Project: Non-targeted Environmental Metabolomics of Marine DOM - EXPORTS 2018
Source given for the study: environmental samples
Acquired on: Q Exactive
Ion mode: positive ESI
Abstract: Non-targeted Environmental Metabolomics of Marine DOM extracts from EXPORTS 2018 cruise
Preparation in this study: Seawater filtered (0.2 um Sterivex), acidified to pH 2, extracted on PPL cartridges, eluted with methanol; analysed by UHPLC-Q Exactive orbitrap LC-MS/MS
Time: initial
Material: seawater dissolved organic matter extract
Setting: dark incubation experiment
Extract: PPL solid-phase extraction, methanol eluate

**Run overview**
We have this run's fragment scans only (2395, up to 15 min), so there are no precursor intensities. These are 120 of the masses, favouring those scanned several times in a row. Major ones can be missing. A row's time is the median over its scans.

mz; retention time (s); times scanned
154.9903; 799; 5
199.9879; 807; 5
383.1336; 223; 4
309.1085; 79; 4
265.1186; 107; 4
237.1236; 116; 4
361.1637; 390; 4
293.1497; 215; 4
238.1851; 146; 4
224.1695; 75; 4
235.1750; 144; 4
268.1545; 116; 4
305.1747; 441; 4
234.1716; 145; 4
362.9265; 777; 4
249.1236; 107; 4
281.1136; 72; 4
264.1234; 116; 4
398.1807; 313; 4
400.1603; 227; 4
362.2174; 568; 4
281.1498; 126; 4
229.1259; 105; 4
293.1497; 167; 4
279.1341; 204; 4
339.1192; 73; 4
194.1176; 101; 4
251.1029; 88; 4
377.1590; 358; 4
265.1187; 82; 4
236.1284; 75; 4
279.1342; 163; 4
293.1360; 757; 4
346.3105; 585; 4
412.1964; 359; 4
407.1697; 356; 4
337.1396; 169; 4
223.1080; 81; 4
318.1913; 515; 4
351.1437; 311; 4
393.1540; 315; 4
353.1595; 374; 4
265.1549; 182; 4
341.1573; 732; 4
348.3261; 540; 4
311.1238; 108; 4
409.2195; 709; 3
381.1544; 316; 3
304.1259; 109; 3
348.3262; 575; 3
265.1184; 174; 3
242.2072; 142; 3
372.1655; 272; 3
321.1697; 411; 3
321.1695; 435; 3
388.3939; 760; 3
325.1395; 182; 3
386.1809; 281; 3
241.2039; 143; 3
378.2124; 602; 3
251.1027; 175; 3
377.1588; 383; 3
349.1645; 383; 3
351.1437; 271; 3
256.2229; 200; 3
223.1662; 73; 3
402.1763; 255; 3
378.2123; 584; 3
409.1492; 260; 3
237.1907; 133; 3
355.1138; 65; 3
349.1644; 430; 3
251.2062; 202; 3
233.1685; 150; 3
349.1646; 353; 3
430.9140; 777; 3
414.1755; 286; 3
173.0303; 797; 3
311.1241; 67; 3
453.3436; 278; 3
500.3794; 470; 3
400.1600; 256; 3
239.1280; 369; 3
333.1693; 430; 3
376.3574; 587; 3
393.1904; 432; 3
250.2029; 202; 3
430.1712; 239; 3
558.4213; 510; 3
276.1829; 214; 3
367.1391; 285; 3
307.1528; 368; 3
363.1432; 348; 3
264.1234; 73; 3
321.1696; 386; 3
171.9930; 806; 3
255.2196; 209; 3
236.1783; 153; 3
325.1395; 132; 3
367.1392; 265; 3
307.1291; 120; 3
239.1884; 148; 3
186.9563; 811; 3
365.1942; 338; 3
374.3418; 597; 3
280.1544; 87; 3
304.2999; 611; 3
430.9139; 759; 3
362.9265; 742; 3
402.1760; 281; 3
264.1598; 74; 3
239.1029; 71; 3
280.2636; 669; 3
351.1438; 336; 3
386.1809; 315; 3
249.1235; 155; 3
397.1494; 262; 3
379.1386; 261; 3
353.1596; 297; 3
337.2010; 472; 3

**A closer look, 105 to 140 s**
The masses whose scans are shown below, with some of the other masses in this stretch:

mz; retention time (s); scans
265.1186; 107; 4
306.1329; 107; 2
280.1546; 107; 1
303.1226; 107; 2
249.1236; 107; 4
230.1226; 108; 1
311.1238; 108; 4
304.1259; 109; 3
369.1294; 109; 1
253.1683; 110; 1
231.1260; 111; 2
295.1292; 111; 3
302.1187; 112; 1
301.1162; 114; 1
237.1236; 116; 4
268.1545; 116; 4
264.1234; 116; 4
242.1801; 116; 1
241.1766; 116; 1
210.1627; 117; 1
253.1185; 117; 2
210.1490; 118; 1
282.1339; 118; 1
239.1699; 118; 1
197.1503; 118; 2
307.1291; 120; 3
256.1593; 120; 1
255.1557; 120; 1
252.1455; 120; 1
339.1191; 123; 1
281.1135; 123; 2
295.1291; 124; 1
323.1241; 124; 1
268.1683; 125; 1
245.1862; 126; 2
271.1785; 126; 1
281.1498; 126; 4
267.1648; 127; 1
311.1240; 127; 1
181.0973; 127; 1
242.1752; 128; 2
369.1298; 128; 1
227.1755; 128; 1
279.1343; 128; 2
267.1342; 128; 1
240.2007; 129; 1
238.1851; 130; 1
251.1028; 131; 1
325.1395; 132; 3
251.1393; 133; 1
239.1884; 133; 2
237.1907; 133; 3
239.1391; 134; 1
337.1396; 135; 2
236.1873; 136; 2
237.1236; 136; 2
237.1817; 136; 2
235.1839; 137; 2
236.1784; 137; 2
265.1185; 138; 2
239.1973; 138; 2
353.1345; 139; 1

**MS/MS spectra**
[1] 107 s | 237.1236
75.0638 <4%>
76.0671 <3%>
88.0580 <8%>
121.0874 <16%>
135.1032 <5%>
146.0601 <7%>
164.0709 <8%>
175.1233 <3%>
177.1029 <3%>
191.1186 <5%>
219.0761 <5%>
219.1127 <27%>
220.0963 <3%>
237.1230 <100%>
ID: Ion formula C12H17N2O3+; adduct and structure open.
Annotated peaks:
237.1230 = precursor
220.0963 = C12H14NO3+
219.1127 = C12H15N2O2+
191.1186 = C11H15N2O+
177.1029 = C10H13N2O+
175.1233 = C11H15N2+
164.0709 = C9H10NO2+
146.0601 = C9H8NO+

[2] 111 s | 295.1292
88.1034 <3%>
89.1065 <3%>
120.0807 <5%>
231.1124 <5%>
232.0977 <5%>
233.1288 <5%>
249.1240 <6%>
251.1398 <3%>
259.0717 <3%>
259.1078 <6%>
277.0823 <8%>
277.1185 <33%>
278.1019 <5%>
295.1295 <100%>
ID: Ion formula C14H19N2O5+; adduct and structure open.
Annotated peaks:
295.1295 = precursor
278.1019 = C14H16NO5+
277.1185 = C14H17N2O4+
259.1078 = C14H15N2O3+
251.1398 = C13H19N2O3+
249.1240 = C13H17N2O3+
233.1288 = C13H17N2O2+
232.0977 = C13H14NO3+
231.1124 = C13H15N2O2+
120.0807 = C8H10N+
89.1065 = C4H13N2+

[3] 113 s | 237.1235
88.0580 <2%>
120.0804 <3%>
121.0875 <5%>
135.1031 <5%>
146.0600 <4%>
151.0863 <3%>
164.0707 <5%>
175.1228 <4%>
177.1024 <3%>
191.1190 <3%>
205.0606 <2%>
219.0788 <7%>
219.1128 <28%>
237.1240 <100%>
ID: Ion formula C12H17N2O3+; adduct and structure open.
Annotated peaks:
237.1240 = precursor
219.1128 = C12H15N2O2+
191.1190 = C11H15N2O+
177.1024 = C10H13N2O+
175.1228 = C11H15N2+
164.0707 = C9H10NO2+
151.0863 = C8H11N2O+
146.0600 = C9H8NO+
120.0804 = C8H10N+

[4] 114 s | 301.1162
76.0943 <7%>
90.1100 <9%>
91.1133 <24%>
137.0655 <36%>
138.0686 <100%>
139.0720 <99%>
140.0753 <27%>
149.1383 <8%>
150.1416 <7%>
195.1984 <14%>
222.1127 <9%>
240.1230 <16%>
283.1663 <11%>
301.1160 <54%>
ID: Best ion formula, uncertain: C14H18N2NaO4+. Another ion of the same compound would help confirm this.
Annotated peaks:
301.1160 = precursor
222.1127 = C12H16NO3+
139.0720 = C3H11N2O4+
138.0686 = C8H10O2+•

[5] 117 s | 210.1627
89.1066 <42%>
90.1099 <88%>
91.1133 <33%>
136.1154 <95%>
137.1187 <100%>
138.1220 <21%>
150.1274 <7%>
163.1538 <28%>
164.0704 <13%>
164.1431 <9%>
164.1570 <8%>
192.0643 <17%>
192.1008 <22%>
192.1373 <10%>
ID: No confident formula. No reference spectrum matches.

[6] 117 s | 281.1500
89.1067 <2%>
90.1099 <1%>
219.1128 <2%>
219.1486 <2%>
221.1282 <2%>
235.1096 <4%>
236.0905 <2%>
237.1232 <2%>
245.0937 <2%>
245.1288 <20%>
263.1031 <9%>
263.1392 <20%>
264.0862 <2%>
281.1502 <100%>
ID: Ion formula C14H21N2O4+; adduct and structure open.
Structure candidates for C14H20N2O4 [M+H]+, most likely first:
NCCCC(NC(Cc1ccccc1)C(=O)O)C(=O)O 0.15
2,5-bis(propylamino)terephthalic acid, CCCNc1cc(C(=O)O)c(NCCC)cc1C(=O)O 0.09
not listed 0.76
Annotated peaks:
281.1502 = precursor
263.1392 = C14H19N2O3+
245.1288 = C14H17N2O2+
237.1232 = C12H17N2O3+
221.1282 = C12H17N2O2+
219.1486 = C13H19N2O+
219.1128 = C12H15N2O2+
89.1067 = C4H13N2+

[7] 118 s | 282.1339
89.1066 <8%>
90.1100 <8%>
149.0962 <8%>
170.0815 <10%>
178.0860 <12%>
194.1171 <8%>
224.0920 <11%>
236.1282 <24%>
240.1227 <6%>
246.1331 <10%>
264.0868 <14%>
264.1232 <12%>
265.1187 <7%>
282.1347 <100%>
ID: Ion C14H20NO5+, likely [M+H]+ of C14H19NO5; structure open.
Annotated peaks:
282.1347 = precursor
264.1232 = C14H18NO4+
240.1227 = C12H18NO4+
236.1282 = C13H18NO3+
224.0920 = C11H14NO4+
194.1171 = C11H16NO2+
178.0860 = C10H12NO2+
170.0815 = C8H12NO3+
149.0962 = C10H13O+

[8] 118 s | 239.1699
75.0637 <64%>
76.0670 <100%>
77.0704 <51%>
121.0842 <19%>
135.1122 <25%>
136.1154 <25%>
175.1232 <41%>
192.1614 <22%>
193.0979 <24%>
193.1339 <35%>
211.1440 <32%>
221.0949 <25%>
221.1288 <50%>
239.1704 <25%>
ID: No confident formula. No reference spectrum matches.

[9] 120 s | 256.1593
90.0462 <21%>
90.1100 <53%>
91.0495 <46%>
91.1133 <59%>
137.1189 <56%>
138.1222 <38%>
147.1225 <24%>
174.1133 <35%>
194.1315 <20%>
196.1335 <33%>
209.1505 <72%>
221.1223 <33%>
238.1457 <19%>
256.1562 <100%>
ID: Neutral losses: H2O + NH3 to 221.1223. No confident formula. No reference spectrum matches.

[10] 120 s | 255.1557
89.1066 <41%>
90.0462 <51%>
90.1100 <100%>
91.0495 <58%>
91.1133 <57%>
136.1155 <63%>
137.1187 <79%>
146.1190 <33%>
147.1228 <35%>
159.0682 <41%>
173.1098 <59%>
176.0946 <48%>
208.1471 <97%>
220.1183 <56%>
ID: Neutral losses: H2O + NH3 to 220.1183. No confident formula. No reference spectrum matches.

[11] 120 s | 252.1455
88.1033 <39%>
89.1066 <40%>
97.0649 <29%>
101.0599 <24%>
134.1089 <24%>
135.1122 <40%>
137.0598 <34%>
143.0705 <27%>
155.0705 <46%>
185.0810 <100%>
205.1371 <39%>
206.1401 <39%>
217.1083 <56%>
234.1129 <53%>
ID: Neutral losses: H2O + NH3 to 217.1083, CH2O2 to 206.1401. Low-mass fragments fit 101.0599 C5H9O2+. No confident formula. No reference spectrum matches.

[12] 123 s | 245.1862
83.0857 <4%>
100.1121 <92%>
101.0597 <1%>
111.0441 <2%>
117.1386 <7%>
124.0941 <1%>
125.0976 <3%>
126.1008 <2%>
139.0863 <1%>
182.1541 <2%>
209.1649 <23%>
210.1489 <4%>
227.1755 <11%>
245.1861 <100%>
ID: Ion C12H25N2O3+, likely [M+H]+ of C12H24N2O3; structure open.
Structure candidates for C12H24N2O3 [M+H]+, most likely first:
6-(6-aminohexylamino)-6-oxohexanoic acid, NCCCCCCNC(=O)CCCCC(=O)O (in silico) 0.22
not listed 0.78
Annotated peaks:
245.1861 = precursor
227.1755 = C12H23N2O2+
210.1489 = C12H20NO2+
209.1649 = C12H21N2O+
117.1386 = C6H17N2+
100.1121 = C6H14N+
83.0857 = C6H11+

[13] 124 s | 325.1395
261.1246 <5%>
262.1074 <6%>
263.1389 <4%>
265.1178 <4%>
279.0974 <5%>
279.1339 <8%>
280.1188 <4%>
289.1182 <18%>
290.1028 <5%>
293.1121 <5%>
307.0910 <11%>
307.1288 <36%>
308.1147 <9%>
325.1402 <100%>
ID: Ion formula C15H21N2O6+; adduct and structure open.
Annotated peaks:
325.1402 = precursor
307.1288 = C15H19N2O5+
290.1028 = C15H16NO5+
289.1182 = C15H17N2O4+
280.1188 = C14H18NO5+
279.1339 = C14H19N2O4+
279.0974 = C13H15N2O5+
265.1178 = C13H17N2O4+
263.1389 = C14H19N2O3+
262.1074 = C14H16NO4+

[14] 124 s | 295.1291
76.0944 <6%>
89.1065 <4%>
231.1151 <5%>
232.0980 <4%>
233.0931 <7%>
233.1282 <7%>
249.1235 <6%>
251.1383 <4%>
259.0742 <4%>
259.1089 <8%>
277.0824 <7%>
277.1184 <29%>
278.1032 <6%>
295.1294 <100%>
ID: Ion formula C14H19N2O5+; adduct and structure open.
Annotated peaks:
295.1294 = precursor
278.1032 = C14H16NO5+
277.1184 = C14H17N2O4+
251.1383 = C13H19N2O3+
249.1235 = C13H17N2O3+
233.1282 = C13H17N2O2+
233.0931 = C12H13N2O3+
232.0980 = C13H14NO3+
89.1065 = C4H13N2+

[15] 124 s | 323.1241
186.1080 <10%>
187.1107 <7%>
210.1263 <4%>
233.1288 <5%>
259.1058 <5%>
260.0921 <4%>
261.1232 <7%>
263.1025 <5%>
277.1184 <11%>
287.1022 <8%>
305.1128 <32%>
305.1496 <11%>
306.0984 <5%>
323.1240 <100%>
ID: Ion formula C15H19N2O6+; adduct and structure open.
Annotated peaks:
323.1240 = precursor
305.1128 = C15H17N2O5+
287.1022 = C15H15N2O4+
277.1184 = C14H17N2O4+
263.1025 = C13H15N2O4+
261.1232 = C14H17N2O3+
260.0921 = C14H14NO4+
259.1058 = C11H17NO6+•
233.1288 = C13H17N2O2+

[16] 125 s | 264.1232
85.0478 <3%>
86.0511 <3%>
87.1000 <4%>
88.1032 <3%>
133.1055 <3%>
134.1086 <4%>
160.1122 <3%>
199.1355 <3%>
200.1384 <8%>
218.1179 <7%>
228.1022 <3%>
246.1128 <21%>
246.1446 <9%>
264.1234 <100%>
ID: Ion formula C14H18NO4+; adduct and structure open.
Annotated peaks:
264.1234 = precursor
246.1128 = C14H16NO3+
228.1022 = C14H14NO2+
218.1179 = C13H16NO2+
160.1122 = C11H14N+
134.1086 = C10H14+•

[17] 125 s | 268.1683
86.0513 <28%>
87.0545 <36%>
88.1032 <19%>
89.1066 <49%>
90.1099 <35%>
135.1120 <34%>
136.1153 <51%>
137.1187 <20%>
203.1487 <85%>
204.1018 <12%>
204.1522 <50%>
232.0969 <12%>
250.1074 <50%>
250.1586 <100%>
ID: Neutral losses: H2O to 250.1586, CH2O2 + H2O to 204.1522. No confident formula. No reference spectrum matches.

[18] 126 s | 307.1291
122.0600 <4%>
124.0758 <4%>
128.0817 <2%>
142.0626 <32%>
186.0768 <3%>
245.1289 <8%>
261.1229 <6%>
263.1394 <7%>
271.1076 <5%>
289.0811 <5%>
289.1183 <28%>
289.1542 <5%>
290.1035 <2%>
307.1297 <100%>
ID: Ion formula C15H19N2O5+; adduct and structure open.
Annotated peaks:
307.1297 = precursor
289.1183 = C15H17N2O4+
271.1076 = C15H15N2O3+
263.1394 = C14H19N2O3+
261.1229 = C14H17N2O3+
245.1289 = C14H17N2O2+
186.0768 = C8H12NO4+
124.0758 = C7H10NO+
122.0600 = C7H8NO+

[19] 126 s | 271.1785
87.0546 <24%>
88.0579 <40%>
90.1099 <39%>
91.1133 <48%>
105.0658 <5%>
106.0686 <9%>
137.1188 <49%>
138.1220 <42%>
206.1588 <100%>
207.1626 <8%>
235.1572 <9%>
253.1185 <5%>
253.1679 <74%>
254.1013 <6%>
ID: Neutral losses: H2O to 253.1679. No confident formula. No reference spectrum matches.

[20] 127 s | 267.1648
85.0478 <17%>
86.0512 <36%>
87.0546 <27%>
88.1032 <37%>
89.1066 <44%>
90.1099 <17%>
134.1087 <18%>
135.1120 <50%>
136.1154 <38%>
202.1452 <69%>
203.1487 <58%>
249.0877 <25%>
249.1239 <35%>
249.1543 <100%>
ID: Neutral losses: H2O to 249.1543, CH2O2 + H2O to 203.1487. No confident formula. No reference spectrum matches.

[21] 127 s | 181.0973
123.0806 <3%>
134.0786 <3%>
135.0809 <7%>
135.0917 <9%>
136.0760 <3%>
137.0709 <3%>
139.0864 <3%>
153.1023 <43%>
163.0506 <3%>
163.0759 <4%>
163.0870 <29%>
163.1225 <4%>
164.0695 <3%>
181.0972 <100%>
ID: Ion formula C9H13N2O2+; adduct and structure open.
Annotated peaks:
181.0972 = precursor
163.0870 = C9H11N2O+
153.1023 = C8H13N2O+
139.0864 = C7H11N2O+
137.0709 = C7H9N2O+
136.0760 = C8H10NO+
135.0917 = C8H11N2+

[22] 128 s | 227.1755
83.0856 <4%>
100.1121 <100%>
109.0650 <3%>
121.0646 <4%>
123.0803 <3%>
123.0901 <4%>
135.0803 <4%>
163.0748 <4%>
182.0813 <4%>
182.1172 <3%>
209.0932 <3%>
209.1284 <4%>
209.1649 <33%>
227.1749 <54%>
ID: Ion formula C12H23N2O2+; adduct and structure open.
Annotated peaks:
227.1749 = precursor
209.1649 = C12H21N2O+
135.0803 = C9H11O+
100.1121 = C6H14N+
83.0856 = C6H11+

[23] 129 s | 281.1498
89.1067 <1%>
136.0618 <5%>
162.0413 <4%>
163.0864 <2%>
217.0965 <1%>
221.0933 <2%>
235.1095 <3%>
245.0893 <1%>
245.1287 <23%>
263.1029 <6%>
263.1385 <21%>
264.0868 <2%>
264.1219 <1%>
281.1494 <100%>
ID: Ion formula C14H21N2O4+; adduct and structure open.
Structure candidates for C14H20N2O4 [M+H]+, most likely first:
NCCCC(NC(Cc1ccccc1)C(=O)O)C(=O)O 0.15
2,5-bis(propylamino)terephthalic acid, CCCNc1cc(C(=O)O)c(NCCC)cc1C(=O)O 0.09
not listed 0.76
Annotated peaks:
281.1494 = precursor
263.1385 = C14H19N2O3+
245.1287 = C14H17N2O2+
217.0965 = C12H13N2O2+
163.0864 = C9H11N2O+
89.1067 = C4H13N2+

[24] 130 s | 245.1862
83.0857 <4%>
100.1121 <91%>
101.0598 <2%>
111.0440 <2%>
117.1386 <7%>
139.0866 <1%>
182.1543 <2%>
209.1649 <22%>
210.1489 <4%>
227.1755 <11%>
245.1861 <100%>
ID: Ion C12H25N2O3+, likely [M+H]+ of C12H24N2O3; structure open.
Structure candidates for C12H24N2O3 [M+H]+, most likely first:
6-(6-aminohexylamino)-6-oxohexanoic acid, NCCCCCCNC(=O)CCCCC(=O)O (in silico) 0.22
not listed 0.78
Annotated peaks:
245.1861 = precursor
227.1755 = C12H23N2O2+
210.1489 = C12H20NO2+
209.1649 = C12H21N2O+
117.1386 = C6H17N2+
100.1121 = C6H14N+
83.0857 = C6H11+

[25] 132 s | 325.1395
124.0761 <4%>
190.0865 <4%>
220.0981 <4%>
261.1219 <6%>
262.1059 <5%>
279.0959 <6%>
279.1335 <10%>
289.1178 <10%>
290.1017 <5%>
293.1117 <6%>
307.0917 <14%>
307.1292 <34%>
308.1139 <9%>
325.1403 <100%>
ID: Ion formula C15H21N2O6+; adduct and structure open.
Annotated peaks:
325.1403 = precursor
308.1139 = C15H18NO6+
307.1292 = C15H19N2O5+
290.1017 = C15H16NO5+
289.1178 = C15H17N2O4+
279.1335 = C14H19N2O4+
190.0865 = C11H12NO2+
124.0761 = C7H10NO+

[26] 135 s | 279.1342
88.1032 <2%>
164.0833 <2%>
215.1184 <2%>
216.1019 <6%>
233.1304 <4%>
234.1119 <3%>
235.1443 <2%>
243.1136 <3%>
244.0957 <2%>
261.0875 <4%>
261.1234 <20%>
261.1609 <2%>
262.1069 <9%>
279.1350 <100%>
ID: Ion formula C14H19N2O4+; adduct and structure open.
Annotated peaks:
279.1350 = precursor
262.1069 = C14H16NO4+
261.1234 = C14H17N2O3+
243.1136 = C14H15N2O2+
235.1443 = C13H19N2O2+
234.1119 = C13H16NO3+
216.1019 = C13H14NO2+
215.1184 = C13H15N2O+

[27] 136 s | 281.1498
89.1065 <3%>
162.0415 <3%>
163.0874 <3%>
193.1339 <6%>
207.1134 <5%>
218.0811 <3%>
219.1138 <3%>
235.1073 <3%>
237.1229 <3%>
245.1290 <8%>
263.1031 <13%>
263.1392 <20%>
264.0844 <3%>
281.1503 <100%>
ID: Ion formula C14H21N2O4+; adduct and structure open.
Annotated peaks:
281.1503 = precursor
263.1392 = C14H19N2O3+
245.1290 = C14H17N2O2+
237.1229 = C12H17N2O3+
235.1073 = C12H15N2O3+
219.1138 = C12H15N2O2+
218.0811 = C12H12NO3+
207.1134 = C11H15N2O2+
193.1339 = C11H17N2O+
163.0874 = C9H11N2O+
162.0415 = C8H6N2O2+•
89.1065 = C4H13N2+

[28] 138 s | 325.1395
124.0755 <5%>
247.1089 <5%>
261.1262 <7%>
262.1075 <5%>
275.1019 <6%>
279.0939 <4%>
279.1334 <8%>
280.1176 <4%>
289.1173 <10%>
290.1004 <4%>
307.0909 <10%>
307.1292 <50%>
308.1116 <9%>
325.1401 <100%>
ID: Ion C15H21N2O6+, likely [M+H]+ of C15H20N2O6; structure open.
Annotated peaks:
325.1401 = precursor
307.1292 = C15H19N2O5+
280.1176 = C14H18NO5+
279.1334 = C14H19N2O4+
275.1019 = C14H15N2O4+
262.1075 = C14H16NO4+
124.0755 = C7H10NO+

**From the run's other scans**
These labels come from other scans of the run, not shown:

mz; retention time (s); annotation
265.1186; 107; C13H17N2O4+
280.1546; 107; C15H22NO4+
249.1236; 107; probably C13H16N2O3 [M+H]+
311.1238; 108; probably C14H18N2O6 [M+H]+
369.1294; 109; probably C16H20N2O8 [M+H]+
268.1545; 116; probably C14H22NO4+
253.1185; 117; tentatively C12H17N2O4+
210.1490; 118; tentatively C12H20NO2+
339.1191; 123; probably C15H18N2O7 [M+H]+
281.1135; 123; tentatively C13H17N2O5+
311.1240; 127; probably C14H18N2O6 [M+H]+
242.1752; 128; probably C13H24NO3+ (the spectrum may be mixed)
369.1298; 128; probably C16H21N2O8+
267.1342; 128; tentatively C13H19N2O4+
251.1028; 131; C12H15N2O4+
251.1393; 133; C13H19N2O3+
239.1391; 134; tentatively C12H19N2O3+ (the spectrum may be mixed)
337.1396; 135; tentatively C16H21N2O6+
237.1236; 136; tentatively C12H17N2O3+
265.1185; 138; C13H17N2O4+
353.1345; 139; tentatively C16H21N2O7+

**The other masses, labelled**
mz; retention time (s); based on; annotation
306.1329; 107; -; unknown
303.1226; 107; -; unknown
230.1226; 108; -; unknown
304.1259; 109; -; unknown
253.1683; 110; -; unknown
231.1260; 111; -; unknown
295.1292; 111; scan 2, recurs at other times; C14H19N2O5+ (perhaps background, or a peak's tail)
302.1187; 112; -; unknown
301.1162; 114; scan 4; tentatively C14H18N2NaO4+
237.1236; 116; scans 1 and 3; C12H17N2O3+
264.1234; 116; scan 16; C14H18NO4+
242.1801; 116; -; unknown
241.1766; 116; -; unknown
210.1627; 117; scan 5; unknown
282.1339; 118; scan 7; probably C14H19NO5 [M+H]+
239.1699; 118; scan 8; unknown
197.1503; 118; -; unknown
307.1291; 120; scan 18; C15H19N2O5+
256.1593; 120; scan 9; unknown
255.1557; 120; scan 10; unknown
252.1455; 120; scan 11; unknown
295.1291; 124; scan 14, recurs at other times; C14H19N2O5+ (perhaps background, or a peak's tail)
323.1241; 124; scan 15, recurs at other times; C15H19N2O6+ (perhaps background, or a peak's tail)
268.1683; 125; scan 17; unknown
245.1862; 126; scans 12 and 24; probably C12H24N2O3 [M+H]+
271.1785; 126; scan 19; unknown
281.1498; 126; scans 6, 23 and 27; C14H21N2O4+
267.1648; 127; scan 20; unknown
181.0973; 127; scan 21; C9H13N2O2+
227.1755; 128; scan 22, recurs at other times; C12H23N2O2+ (perhaps background, or a peak's tail)
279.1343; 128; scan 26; C14H19N2O4+
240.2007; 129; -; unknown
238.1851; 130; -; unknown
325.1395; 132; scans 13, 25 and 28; probably C15H20N2O6 [M+H]+
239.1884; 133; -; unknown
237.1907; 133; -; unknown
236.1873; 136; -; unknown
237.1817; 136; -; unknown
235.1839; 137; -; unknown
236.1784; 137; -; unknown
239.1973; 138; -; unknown